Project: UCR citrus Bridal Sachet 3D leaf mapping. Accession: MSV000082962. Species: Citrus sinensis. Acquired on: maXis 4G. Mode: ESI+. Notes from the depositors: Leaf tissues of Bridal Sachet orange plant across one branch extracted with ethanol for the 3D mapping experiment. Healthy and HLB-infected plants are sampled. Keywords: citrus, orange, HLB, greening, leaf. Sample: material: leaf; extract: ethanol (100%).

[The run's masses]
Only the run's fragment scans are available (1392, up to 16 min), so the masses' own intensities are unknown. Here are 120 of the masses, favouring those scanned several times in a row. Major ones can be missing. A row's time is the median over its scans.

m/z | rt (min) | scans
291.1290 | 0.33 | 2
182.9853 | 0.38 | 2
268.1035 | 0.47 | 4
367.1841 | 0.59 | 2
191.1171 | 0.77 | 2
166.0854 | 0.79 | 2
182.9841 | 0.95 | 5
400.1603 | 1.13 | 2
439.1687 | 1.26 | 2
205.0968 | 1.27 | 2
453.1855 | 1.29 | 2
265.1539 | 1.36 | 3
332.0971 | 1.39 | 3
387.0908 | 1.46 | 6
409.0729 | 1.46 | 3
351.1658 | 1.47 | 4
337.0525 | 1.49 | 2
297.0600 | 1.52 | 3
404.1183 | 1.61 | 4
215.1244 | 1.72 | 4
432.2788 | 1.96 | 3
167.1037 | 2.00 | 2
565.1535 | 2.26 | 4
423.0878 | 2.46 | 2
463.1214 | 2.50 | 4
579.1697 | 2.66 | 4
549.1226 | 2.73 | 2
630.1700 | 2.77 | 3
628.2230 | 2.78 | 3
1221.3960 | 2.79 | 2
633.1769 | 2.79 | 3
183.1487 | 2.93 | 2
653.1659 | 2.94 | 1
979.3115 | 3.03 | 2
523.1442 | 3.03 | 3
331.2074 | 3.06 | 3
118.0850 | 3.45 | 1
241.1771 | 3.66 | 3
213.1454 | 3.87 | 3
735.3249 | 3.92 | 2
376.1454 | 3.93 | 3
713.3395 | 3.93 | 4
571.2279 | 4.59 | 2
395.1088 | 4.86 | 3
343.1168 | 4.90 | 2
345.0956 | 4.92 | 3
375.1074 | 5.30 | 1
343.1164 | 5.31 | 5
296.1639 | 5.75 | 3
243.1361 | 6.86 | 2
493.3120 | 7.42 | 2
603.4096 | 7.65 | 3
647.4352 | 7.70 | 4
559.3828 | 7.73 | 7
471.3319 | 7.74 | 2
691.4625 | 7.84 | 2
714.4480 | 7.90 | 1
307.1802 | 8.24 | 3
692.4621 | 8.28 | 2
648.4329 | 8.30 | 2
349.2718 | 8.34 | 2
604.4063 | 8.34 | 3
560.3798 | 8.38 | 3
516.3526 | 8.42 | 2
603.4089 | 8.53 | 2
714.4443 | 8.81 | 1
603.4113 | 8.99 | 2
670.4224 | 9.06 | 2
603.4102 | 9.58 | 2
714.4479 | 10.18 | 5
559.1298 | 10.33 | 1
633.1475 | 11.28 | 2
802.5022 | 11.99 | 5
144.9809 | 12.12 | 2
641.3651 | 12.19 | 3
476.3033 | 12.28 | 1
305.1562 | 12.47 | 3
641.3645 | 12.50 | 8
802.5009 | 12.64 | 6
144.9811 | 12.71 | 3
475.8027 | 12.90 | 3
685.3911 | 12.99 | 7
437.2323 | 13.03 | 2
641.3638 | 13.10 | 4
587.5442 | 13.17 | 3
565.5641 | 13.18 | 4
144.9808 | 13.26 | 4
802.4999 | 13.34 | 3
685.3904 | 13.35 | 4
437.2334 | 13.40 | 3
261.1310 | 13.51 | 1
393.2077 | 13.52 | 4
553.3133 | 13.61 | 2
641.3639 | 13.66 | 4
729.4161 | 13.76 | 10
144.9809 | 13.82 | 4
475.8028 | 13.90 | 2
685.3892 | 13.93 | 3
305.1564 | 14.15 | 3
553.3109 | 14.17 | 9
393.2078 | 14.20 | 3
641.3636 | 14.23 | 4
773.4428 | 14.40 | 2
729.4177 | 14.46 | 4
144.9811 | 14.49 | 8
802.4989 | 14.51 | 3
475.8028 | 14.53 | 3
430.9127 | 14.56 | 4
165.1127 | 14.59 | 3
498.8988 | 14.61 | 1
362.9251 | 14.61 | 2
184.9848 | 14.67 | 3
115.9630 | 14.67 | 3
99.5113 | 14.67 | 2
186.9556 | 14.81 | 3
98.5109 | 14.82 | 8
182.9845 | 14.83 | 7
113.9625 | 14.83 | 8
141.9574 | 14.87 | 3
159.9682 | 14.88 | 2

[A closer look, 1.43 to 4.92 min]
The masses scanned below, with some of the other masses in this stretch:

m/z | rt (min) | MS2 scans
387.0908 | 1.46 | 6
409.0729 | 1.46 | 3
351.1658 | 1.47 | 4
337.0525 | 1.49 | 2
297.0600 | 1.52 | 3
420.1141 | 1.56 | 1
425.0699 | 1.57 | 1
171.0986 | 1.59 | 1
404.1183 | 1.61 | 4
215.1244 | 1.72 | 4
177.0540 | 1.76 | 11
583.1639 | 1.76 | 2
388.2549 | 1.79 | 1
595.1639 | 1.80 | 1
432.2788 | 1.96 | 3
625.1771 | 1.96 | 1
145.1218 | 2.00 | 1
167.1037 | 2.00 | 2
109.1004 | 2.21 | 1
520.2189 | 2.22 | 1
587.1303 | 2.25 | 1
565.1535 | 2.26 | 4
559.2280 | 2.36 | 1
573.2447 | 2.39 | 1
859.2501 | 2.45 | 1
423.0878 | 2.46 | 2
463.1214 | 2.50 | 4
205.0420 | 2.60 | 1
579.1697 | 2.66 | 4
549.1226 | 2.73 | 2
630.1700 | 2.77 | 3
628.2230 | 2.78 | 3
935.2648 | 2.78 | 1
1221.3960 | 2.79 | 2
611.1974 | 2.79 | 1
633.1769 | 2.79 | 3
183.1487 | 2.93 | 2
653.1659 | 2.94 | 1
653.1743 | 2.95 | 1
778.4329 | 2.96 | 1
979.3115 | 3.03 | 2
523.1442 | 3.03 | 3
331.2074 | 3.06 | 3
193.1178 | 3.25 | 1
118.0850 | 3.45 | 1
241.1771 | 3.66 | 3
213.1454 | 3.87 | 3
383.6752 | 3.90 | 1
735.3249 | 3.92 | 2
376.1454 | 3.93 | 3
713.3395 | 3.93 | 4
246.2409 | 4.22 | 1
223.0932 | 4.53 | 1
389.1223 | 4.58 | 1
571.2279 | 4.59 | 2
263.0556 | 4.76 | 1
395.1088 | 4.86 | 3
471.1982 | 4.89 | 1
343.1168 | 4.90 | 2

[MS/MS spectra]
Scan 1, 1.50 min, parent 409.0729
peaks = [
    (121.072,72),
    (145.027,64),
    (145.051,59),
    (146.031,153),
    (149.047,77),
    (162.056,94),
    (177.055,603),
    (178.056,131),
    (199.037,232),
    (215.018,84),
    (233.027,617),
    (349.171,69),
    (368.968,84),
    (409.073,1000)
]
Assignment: Likely O-Feruloylgalactaric acid, COc1cc(C=CC(=O)OC(C(=O)O)C(O)C(O)C(O)C(=O)O)ccc1O (C16H18O11, [M+Na]+). Estimated probability 0.81. Likely class: Organooxygen compounds.
Peak formulas, by exact mass: m/z 409.073 C16H18NaO11+ (precursor); m/z 215.018 C8H7O7+ loss of C8H11NaO4; m/z 177.055 C10H9O3+ feruloyl acylium; m/z 145.027 C9H5O2+
Ranked candidates for C16H18O11 [M+Na]+: O-Feruloylgalactaric acid, COc1cc(C=CC(=O)OC(C(=O)O)C(O)C(O)C(O)C(=O)O)ccc1O, p=81%; other, p=19%

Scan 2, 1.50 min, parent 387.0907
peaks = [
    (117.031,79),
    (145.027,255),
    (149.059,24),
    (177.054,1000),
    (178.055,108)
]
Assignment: Elutes with scan 1, and together they fit one molecule, C16H18O11, as [M+Na]+ there and [M+H]+ here. Tentatively O-Feruloylgalactaric acid, COc1cc(C=CC(=O)OC(C(=O)O)C(O)C(O)C(O)C(=O)O)ccc1O (C16H18O11, [M+H]+). Estimated probability 0.50.
Peak formulas, by exact mass: m/z 177.054 C10H9O3+; m/z 145.027 C9H5O2+; m/z 117.031 C8H5O+
Ranked candidates for C16H18O11 [M+H]+: O-Feruloylgalactaric acid, COc1cc(C=CC(=O)OC(C(=O)O)C(O)C(O)C(O)C(=O)O)ccc1O, p=50%; other, p=50%

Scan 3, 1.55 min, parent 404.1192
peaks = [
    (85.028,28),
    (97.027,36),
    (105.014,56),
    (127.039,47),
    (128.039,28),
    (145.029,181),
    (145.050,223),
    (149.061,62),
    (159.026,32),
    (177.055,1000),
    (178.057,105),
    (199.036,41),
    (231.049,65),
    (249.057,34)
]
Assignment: [M+NH4]+ of C16H18O11; probably O-Feruloylgalactaric acid, COc1cc(C=CC(=O)OC(C(=O)O)C(O)C(O)C(O)C(=O)O)ccc1O or a near isomer. Estimated probability 0.74.
Peak formulas, by exact mass: m/z 231.049 C9H11O7+ loss of C7H11NO4; m/z 199.036 C12H7O3+; m/z 177.055 C10H9O3+; m/z 145.050 C6H9O4+; m/z 145.029 C9H5O2+; m/z 127.039 C6H7O3+
Ranked candidates for C16H18O11 [M+NH4]+: O-Feruloylgalactaric acid, COc1cc(C=CC(=O)OC(C(=O)O)C(O)C(O)C(O)C(=O)O)ccc1O, p=46%; other, p=54%

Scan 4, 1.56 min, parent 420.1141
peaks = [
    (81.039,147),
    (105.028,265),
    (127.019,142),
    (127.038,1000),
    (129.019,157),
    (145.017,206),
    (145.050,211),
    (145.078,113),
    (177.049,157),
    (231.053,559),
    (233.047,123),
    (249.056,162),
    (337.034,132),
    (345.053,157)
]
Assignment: Tentative composition C16H22NO12+. A better scan would help confirm this. Estimated probability 0.79.
Peak formulas, by exact mass: m/z 145.050 C6H9O4+; m/z 129.019 C5H5O4+; m/z 127.038 C6H7O3+

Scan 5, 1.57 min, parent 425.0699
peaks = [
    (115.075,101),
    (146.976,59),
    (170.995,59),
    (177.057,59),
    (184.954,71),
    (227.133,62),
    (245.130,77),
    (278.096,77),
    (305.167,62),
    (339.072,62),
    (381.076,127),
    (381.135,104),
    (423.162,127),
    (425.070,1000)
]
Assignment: Ion formula C16H18NaO12+; adduct and structure open. This ion alone may not settle the call.

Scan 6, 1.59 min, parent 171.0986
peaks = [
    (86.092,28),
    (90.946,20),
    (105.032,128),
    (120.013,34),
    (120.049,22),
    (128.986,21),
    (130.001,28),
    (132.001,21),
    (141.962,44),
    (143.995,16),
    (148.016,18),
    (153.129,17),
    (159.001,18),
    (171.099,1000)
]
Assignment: Tentative composition C7H16NaO3+. This ion alone may not settle the call.

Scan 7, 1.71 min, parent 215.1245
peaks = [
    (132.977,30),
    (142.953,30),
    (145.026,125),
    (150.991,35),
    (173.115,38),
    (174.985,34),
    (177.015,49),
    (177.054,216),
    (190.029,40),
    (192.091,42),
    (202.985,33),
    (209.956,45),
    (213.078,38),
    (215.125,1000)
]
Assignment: Tentative composition C9H20NaO4+. This ion alone may not settle the call.

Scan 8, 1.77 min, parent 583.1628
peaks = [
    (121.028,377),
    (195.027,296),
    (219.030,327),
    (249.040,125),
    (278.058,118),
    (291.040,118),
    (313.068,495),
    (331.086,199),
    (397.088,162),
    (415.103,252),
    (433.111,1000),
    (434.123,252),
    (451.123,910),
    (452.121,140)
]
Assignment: Tentative composition C26H31O15+. Estimated probability 0.58.
Peak formulas, by exact mass: m/z 451.123 C21H23O11+ loss of C5H8O4; m/z 433.111 C21H21O10+ loss of C5H10O5; m/z 331.086 C10H19O12+; m/z 313.068 C17H13O6+; m/z 249.040 C12H9O6+; m/z 195.027 C9H7O5+; m/z 121.028 C7H5O2+

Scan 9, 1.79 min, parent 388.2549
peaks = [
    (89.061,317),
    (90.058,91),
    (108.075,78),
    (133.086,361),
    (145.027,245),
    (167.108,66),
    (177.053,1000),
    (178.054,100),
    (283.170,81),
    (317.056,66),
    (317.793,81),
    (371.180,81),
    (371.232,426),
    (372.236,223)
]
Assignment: Tentative composition C16H38NO9+. This ion alone may not settle the call. Estimated probability 0.89.
Peak formulas, by exact mass: m/z 177.053 C10H9O3+; m/z 145.027 C9H5O2+; m/z 133.086 C6H13O3+; m/z 89.061 C4H9O2+

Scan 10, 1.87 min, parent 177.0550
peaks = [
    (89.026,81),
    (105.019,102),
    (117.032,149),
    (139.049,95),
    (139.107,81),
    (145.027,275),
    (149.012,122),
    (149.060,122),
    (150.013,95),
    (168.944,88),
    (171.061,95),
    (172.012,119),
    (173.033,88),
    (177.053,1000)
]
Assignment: Tentative composition C10H9O3+.

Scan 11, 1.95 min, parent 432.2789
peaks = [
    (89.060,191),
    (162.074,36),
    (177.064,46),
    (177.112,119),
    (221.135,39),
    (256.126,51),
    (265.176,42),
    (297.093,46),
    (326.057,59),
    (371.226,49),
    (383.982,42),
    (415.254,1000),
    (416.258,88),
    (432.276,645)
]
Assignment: Likely Nonaethylene glycol, OCCOCCOCCOCCOCCOCCOCCOCCOCCO (C18H38O10, [M+NH4]+). A better scan would help confirm this. Estimated probability 0.81.
Peak formulas, by exact mass: m/z 432.276 C18H42NO10+ (precursor); m/z 415.254 C18H39O10+ loss of NH3; m/z 371.226 C16H35O9+ loss of C2H7NO; m/z 177.112 C8H17O4+; m/z 89.060 C4H9O2+
Ranked candidates for C18H38O10 [M+NH4]+: Nonaethylene glycol, OCCOCCOCCOCCOCCOCCOCCOCCOCCO, p=81%; other, p=19%

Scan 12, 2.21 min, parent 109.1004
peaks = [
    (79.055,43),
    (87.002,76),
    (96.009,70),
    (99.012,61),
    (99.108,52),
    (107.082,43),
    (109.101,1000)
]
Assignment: Tentative composition C8H13+. A better scan would help confirm this.

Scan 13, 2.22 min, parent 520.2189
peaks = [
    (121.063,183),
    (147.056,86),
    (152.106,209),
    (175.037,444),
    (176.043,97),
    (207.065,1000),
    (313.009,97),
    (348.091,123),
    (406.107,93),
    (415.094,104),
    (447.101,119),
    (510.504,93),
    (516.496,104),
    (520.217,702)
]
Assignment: Likely formula C26H33NO10 ([M+H]+, ion C26H34NO10+). A better scan would help confirm this. Estimated probability 0.92.
Peak formulas, by exact mass: m/z 520.217 C26H34NO10+ (precursor); m/z 348.091 C13H18NO10+ loss of C13H16; m/z 207.065 C11H11O4+; m/z 152.106 C9H14NO+; m/z 121.063 C8H9O+
Ranked candidates for C26H33NO10 [M+H]+: CNCCc1ccc(OC2OC(COC(=O)C=Cc3cc(OC)c(O)c(OC)c3)C(O)C(O)C2O)cc1 (in silico), p=19%; other, p=81%

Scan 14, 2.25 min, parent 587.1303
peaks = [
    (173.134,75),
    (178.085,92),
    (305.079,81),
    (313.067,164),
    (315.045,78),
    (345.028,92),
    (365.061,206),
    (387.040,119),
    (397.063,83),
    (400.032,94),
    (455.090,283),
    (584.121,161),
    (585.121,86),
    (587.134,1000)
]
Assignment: Tentative composition C26H28NaO14+. A better scan would help confirm this. Estimated probability 0.79.
Peak formulas, by exact mass: m/z 587.134 C26H28NaO14+ (precursor); m/z 455.090 C21H20NaO10+ loss of C5H8O4; m/z 397.063 C13H17O14+ loss of C13H11Na

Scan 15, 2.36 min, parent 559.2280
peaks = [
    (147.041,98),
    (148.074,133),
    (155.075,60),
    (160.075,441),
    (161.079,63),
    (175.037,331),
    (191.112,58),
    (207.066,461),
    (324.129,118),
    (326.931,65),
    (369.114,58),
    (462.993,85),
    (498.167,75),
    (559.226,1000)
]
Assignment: Likely formula C28H34N2O10 ([M+H]+, ion C28H35N2O10+). A better scan would help confirm this. Estimated probability 0.75.
Peak formulas, by exact mass: m/z 559.226 C28H35N2O10+ (precursor); m/z 369.114 C17H21O9+ loss of C11H14N2O; m/z 324.129 C12H22NO9+; m/z 207.066 C11H11O4+; m/z 175.037 C10H7O3+; m/z 160.075 C10H10NO+; m/z 148.074 C9H10NO+; m/z 147.041 C4H7N2O4+
Ranked candidates for C28H34N2O10 [M+H]+: CNCCc1c[nH]c2ccc(OC3OC(COC(=O)C=Cc4cc(OC)c(O)c(OC)c4)C(O)C(O)C3O)cc12 (in silico), p=12%; other, p=88%

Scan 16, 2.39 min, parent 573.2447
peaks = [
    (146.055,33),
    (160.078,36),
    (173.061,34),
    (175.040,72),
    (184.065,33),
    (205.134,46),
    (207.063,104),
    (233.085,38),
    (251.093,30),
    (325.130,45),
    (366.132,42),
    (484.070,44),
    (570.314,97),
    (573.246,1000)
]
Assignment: Tentative composition C29H37N2O10+. A better scan would help confirm this. Estimated probability 0.73.
Peak formulas, by exact mass: m/z 573.246 C29H37N2O10+ (precursor); m/z 366.132 C21H20NO5+; m/z 207.063 C11H11O4+; m/z 205.134 C12H17N2O+

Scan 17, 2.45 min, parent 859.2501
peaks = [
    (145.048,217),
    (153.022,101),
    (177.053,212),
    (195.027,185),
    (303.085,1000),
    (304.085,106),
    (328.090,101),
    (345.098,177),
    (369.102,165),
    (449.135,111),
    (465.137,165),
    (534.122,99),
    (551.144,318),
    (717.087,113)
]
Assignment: Tentative composition C37H47O23+. Estimated probability 0.83.
Peak formulas, by exact mass: m/z 551.144 C18H31O19+; m/z 465.137 C22H25O11+; m/z 369.102 C13H21O12+; m/z 303.085 C16H15O6+; m/z 195.027 C9H7O5+; m/z 177.053 C10H9O3+; m/z 145.048 C6H9O4+

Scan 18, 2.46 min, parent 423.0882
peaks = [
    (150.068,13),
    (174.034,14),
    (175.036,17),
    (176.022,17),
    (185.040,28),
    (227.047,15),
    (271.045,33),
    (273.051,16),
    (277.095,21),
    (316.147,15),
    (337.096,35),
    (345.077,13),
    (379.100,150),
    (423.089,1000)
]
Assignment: Tentative composition C17H20NaO11+. A better scan would help confirm this. Estimated probability 0.82.
Peak formulas, by exact mass: m/z 423.089 C17H20NaO11+ (precursor); m/z 379.100 C16H20NaO9+ loss of CO2; m/z 271.045 C11H11O8+ loss of C6H9NaO3; m/z 185.040 C6H10NaO5+; m/z 175.036 C8H8NaO3+

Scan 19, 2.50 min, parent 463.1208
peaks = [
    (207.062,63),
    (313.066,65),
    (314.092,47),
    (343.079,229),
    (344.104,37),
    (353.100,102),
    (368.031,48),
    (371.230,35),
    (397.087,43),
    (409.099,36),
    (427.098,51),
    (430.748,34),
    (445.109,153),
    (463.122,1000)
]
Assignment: Tentative composition C22H23O11+. Estimated probability 0.65.
Peak formulas, by exact mass: m/z 463.122 C22H23O11+ (precursor); m/z 445.109 C22H21O10+ loss of H2O; m/z 427.098 C22H19O9+ loss of 2 H2O; m/z 397.087 C21H17O8+; m/z 353.100 C20H17O6+ loss of C2H6O5; m/z 343.079 C18H15O7+ loss of C4H8O4

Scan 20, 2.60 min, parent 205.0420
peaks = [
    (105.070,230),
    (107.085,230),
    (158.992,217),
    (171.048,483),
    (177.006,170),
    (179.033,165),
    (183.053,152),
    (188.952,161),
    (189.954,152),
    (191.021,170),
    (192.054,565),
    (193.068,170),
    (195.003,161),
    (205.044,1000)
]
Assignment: Low-mass fragments fit 105.070 C8H9+.

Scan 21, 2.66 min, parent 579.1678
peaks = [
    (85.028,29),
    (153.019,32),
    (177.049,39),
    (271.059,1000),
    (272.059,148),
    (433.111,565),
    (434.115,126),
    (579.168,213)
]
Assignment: Tentatively Isorhoifolin, CC1OC(OCC2OC(Oc3cc(O)c4c(=O)cc(-c5ccc(O)cc5)oc4c3)C(O)C(O)C2O)C(O)C(O)C1O or a related isomer (C27H30O14, [M+H]+). Estimated probability 0.67.
Peak formulas, by exact mass: m/z 433.111 C21H21O10+ loss of C6H10O4; m/z 271.059 C15H11O5+

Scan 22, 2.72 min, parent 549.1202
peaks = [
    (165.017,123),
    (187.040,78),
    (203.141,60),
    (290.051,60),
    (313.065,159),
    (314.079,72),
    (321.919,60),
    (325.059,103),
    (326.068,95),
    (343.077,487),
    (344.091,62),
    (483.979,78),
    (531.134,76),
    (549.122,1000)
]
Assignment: Ion formula C25H25O14+; adduct and structure open. A better scan would help confirm this. Estimated probability 0.96.
Peak formulas, by exact mass: m/z 549.122 C25H25O14+ (precursor); m/z 343.077 C18H15O7+; m/z 203.141 C14H19O+; m/z 187.040 C11H7O3+; m/z 165.017 C8H5O4+

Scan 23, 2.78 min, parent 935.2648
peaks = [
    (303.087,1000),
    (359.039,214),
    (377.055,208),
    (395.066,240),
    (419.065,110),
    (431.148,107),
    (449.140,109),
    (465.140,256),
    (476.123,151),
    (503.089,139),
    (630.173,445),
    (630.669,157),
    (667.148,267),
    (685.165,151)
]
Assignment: Likely formula C39H50O26 ([M+H]+, ion C39H51O26+). Estimated probability 0.71.
Peak formulas, by exact mass: m/z 431.148 C26H23O6+; m/z 359.039 C17H11O9+; m/z 303.087 C16H15O6+

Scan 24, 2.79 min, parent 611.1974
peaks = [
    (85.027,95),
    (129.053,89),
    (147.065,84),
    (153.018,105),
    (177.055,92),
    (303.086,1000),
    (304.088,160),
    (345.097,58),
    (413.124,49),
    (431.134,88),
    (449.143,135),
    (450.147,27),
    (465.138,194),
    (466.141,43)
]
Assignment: Neutral formula C28H34O15 ([M+H]+); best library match Hesperidin, SMILES COc1ccc(C2CC(=O)c3c(O)cc(OC4OC(COC5OC(C)C(O)C(O)C5O)C(O)C(O)C4O)cc3O2)cc1O. Isomers are not excluded.
Peak formulas, by exact mass: m/z 465.138 C22H25O11+ loss of C6H10O4; m/z 449.143 C22H25O10+ loss of C6H10O5; m/z 431.134 C22H23O9+ loss of C6H12O6; m/z 345.097 C18H17O7+; m/z 303.086 C16H15O6+; m/z 177.055 C10H9O3+; m/z 153.018 C7H5O4+; m/z 147.065 C6H11O4+; m/z 129.053 C6H9O3+; m/z 85.027 C4H5O2+

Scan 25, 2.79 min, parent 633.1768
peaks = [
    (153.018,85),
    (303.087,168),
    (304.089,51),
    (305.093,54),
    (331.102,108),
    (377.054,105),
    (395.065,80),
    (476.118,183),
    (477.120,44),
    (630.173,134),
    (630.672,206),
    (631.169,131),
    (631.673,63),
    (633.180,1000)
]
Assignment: Comes out with scan 24, and together they fit one molecule, C28H34O15, as [M+H]+ there and [M+Na]+ here. The ion is then C28H34NaO15+.
Peak formulas, by exact mass: m/z 633.180 C28H34NaO15+ (precursor); m/z 303.087 C16H15O6+; m/z 153.018 C7H5O4+

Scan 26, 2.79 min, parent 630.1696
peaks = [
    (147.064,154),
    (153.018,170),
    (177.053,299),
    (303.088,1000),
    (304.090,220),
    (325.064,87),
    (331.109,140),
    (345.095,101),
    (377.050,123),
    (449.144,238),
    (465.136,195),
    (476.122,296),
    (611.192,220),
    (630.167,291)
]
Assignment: Ranked ion formulas (unconfirmed): C26H32NO17+ 0.17.

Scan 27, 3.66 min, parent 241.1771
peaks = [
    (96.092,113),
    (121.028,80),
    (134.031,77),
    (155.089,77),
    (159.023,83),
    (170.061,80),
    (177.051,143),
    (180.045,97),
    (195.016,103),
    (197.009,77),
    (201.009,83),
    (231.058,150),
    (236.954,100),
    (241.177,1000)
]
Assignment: Ion formula C12H26NaO3+; adduct and structure open. This ion alone may not settle the call.

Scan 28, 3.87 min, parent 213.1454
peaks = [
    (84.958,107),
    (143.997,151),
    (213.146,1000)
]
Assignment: Ion formula C10H22NaO3+; adduct and structure open. This ion alone may not settle the call.

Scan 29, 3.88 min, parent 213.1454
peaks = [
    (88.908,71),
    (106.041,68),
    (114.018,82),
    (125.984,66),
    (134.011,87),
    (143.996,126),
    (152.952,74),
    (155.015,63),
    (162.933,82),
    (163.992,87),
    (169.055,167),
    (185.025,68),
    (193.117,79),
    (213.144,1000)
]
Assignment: Ion formula C10H22NaO3+; adduct and structure open. This ion alone may not settle the call.

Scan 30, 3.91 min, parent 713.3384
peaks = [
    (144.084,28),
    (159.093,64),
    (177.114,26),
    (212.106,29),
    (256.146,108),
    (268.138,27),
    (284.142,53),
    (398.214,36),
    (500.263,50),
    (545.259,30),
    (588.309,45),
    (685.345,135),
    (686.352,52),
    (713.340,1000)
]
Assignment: Likely formula C37H44N8O7 ([M+H]+, ion C37H45N8O7+). A better scan would help confirm this. Estimated probability 0.93.
Peak formulas, by exact mass: m/z 713.340 C37H45N8O7+ (precursor); m/z 685.345 C36H45N8O6+ loss of CO; m/z 212.106 C14H14NO+
Ranked candidates for C37H44N8O7 [M+H]+: CC1NC(=O)CNC(=O)CNC(=O)C(Cc2ccccc2)NC(=O)C(Cc2c[nH]c3ccccc23)NC(=O)C2CCCN2C(=O)C2CCCN2C1=O (in silico), p=19%; other, p=81%

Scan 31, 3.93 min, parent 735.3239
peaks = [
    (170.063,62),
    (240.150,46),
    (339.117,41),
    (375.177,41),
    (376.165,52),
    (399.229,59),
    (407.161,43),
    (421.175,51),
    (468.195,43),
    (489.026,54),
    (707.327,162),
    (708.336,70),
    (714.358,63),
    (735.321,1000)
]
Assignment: Comes out with scan 30, and together they fit one molecule, C37H44N8O7, as [M+H]+ there and [M+Na]+ here. Tentatively Citrusin II, CC1NC(=O)C2CCCN2C(=O)CNC(=O)CNC(=O)C(Cc2c[nH]c3ccccc23)NC(=O)C(Cc2ccccc2)NC(=O)C2CCCN2C1=O or a related isomer (C37H44N8O7, [M+Na]+). A better scan would help confirm this. Estimated probability 0.51.
Peak formulas, by exact mass: m/z 735.321 C37H44N8NaO7+ (precursor); m/z 707.327 C36H44N8NaO6+ loss of CO; m/z 240.150 C15H18N3+

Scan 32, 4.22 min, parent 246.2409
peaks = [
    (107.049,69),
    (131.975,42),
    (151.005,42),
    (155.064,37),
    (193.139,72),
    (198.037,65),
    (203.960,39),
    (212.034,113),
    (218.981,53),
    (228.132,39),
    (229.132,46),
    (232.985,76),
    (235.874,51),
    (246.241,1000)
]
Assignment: Ion formula C14H32NO2+; adduct and structure open. A better scan would help confirm this.

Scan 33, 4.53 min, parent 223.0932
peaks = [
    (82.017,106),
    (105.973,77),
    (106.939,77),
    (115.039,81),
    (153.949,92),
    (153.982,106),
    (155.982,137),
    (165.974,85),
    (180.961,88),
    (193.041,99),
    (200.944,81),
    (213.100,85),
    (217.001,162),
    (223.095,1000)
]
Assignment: Ion formula C10H16NaO4+; adduct and structure open. This ion alone may not settle the call.

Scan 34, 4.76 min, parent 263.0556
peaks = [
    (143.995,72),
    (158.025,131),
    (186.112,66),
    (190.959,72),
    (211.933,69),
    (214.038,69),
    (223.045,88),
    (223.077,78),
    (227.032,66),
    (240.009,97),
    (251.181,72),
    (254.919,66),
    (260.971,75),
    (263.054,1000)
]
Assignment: Likely siloxane background ion. A better scan would help confirm this. Estimated probability 0.93.

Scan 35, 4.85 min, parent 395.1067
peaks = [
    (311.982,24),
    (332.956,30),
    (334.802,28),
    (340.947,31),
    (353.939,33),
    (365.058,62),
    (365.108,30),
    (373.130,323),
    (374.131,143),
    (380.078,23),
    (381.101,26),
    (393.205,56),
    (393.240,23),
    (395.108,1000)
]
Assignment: Tentative composition C20H20NaO7+. A better scan would help confirm this.

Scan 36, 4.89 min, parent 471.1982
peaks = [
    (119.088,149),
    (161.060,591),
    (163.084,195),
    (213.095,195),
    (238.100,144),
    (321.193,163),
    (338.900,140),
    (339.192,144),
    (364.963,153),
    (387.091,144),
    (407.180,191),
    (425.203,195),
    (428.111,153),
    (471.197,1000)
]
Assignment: Ion formula C26H31O8+; adduct and structure open. A better scan would help confirm this.

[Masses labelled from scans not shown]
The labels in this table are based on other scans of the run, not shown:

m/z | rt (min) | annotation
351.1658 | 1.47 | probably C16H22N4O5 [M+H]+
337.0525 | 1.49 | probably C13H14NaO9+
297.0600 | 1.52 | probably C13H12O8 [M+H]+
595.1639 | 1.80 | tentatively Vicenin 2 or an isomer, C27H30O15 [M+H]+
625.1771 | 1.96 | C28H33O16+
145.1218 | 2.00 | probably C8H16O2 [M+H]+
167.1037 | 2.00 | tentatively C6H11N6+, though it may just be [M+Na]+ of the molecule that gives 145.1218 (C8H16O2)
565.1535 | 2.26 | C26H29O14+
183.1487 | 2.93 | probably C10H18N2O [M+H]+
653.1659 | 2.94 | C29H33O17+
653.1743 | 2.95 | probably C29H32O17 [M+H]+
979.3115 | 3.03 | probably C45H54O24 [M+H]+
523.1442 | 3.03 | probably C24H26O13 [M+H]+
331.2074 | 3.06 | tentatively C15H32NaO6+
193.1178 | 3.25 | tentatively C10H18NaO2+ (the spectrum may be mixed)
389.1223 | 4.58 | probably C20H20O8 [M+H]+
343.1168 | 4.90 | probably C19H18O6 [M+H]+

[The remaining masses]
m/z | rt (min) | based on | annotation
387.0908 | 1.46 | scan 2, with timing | probably [M+H]+ of the molecule that gives 409.0729 (likely O-Feruloylgalactaric acid)
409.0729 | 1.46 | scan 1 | likely O-Feruloylgalactaric acid, C16H18O11 [M+Na]+
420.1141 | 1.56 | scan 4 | tentatively C16H22NO12+
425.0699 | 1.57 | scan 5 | probably C16H18NaO12+
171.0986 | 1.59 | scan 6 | tentatively C7H16NaO3+
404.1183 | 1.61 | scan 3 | likely O-Feruloylgalactaric acid or an isomer, C16H18O11 [M+NH4]+
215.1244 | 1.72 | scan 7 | tentatively C9H20NaO4+
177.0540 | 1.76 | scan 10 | tentatively C10H9O3+
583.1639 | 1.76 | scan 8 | tentatively C26H31O15+
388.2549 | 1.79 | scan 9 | tentatively C16H38NO9+
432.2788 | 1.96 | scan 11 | likely Nonaethylene glycol, C18H38O10 [M+NH4]+, usually a lab contaminant
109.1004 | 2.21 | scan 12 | tentatively C8H13+
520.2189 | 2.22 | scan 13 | probably C26H33NO10 [M+H]+
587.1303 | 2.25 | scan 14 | tentatively C26H28NaO14+
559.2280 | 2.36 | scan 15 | probably C28H34N2O10 [M+H]+
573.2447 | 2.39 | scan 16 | tentatively C29H37N2O10+
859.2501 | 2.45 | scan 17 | tentatively C37H47O23+
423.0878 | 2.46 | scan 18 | tentatively C17H20NaO11+
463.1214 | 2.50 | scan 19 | tentatively C22H23O11+
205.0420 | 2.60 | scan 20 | not assigned
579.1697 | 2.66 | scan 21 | tentatively Isorhoifolin or an isomer, C27H30O14 [M+H]+
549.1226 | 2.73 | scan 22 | probably C25H25O14+
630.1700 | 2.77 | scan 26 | not assigned
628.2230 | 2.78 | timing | probably [M+NH4]+ of the molecule that gives 611.1974 (putatively Hesperidin or an isomer)
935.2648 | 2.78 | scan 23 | probably C39H50O26 [M+H]+
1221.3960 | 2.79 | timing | probably [2M+H]+ of the molecule that gives 611.1974 (putatively Hesperidin or an isomer)
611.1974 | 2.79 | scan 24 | putatively Hesperidin or an isomer, C28H34O15 [M+H]+
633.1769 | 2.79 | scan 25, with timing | probably [M+Na]+ of the molecule that gives 611.1974 (putatively Hesperidin or an isomer)
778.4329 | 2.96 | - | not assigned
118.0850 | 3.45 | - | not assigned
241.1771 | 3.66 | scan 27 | probably C12H26NaO3+
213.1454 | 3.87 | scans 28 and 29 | probably C10H22NaO3+
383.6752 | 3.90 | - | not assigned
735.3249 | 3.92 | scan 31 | tentatively Citrusin II or an isomer, C37H44N8O7 [M+Na]+
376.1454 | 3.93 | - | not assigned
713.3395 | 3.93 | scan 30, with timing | probably [M+H]+ of the molecule that gives 735.3249 (tentatively Citrusin II or an isomer)
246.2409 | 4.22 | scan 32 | probably C14H32NO2+
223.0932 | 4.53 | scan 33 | probably C10H16NaO4+
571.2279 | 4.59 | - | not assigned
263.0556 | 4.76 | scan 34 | probably a siloxane background ion
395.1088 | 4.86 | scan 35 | tentatively C20H20NaO7+
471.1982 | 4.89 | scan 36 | probably C26H31O8+

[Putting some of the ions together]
- At 1.46 min, 2 masses probably come from one molecule, likely O-Feruloylgalactaric acid (C16H18O11): 409.0729 [M+Na]+ and 387.0908 [M+H]+.
- At 2.79 min, 4 masses probably come from one molecule, putatively Hesperidin or an isomer (C28H34O15): 611.1974 [M+H]+, 633.1769 [M+Na]+, 628.2230 [M+NH4]+ and 1221.3960 [2M+H]+.
- At 3.92 min, 2 masses probably come from one molecule, tentatively Citrusin II or an isomer (C37H44N8O7): 735.3249 [M+Na]+ and 713.3395 [M+H]+.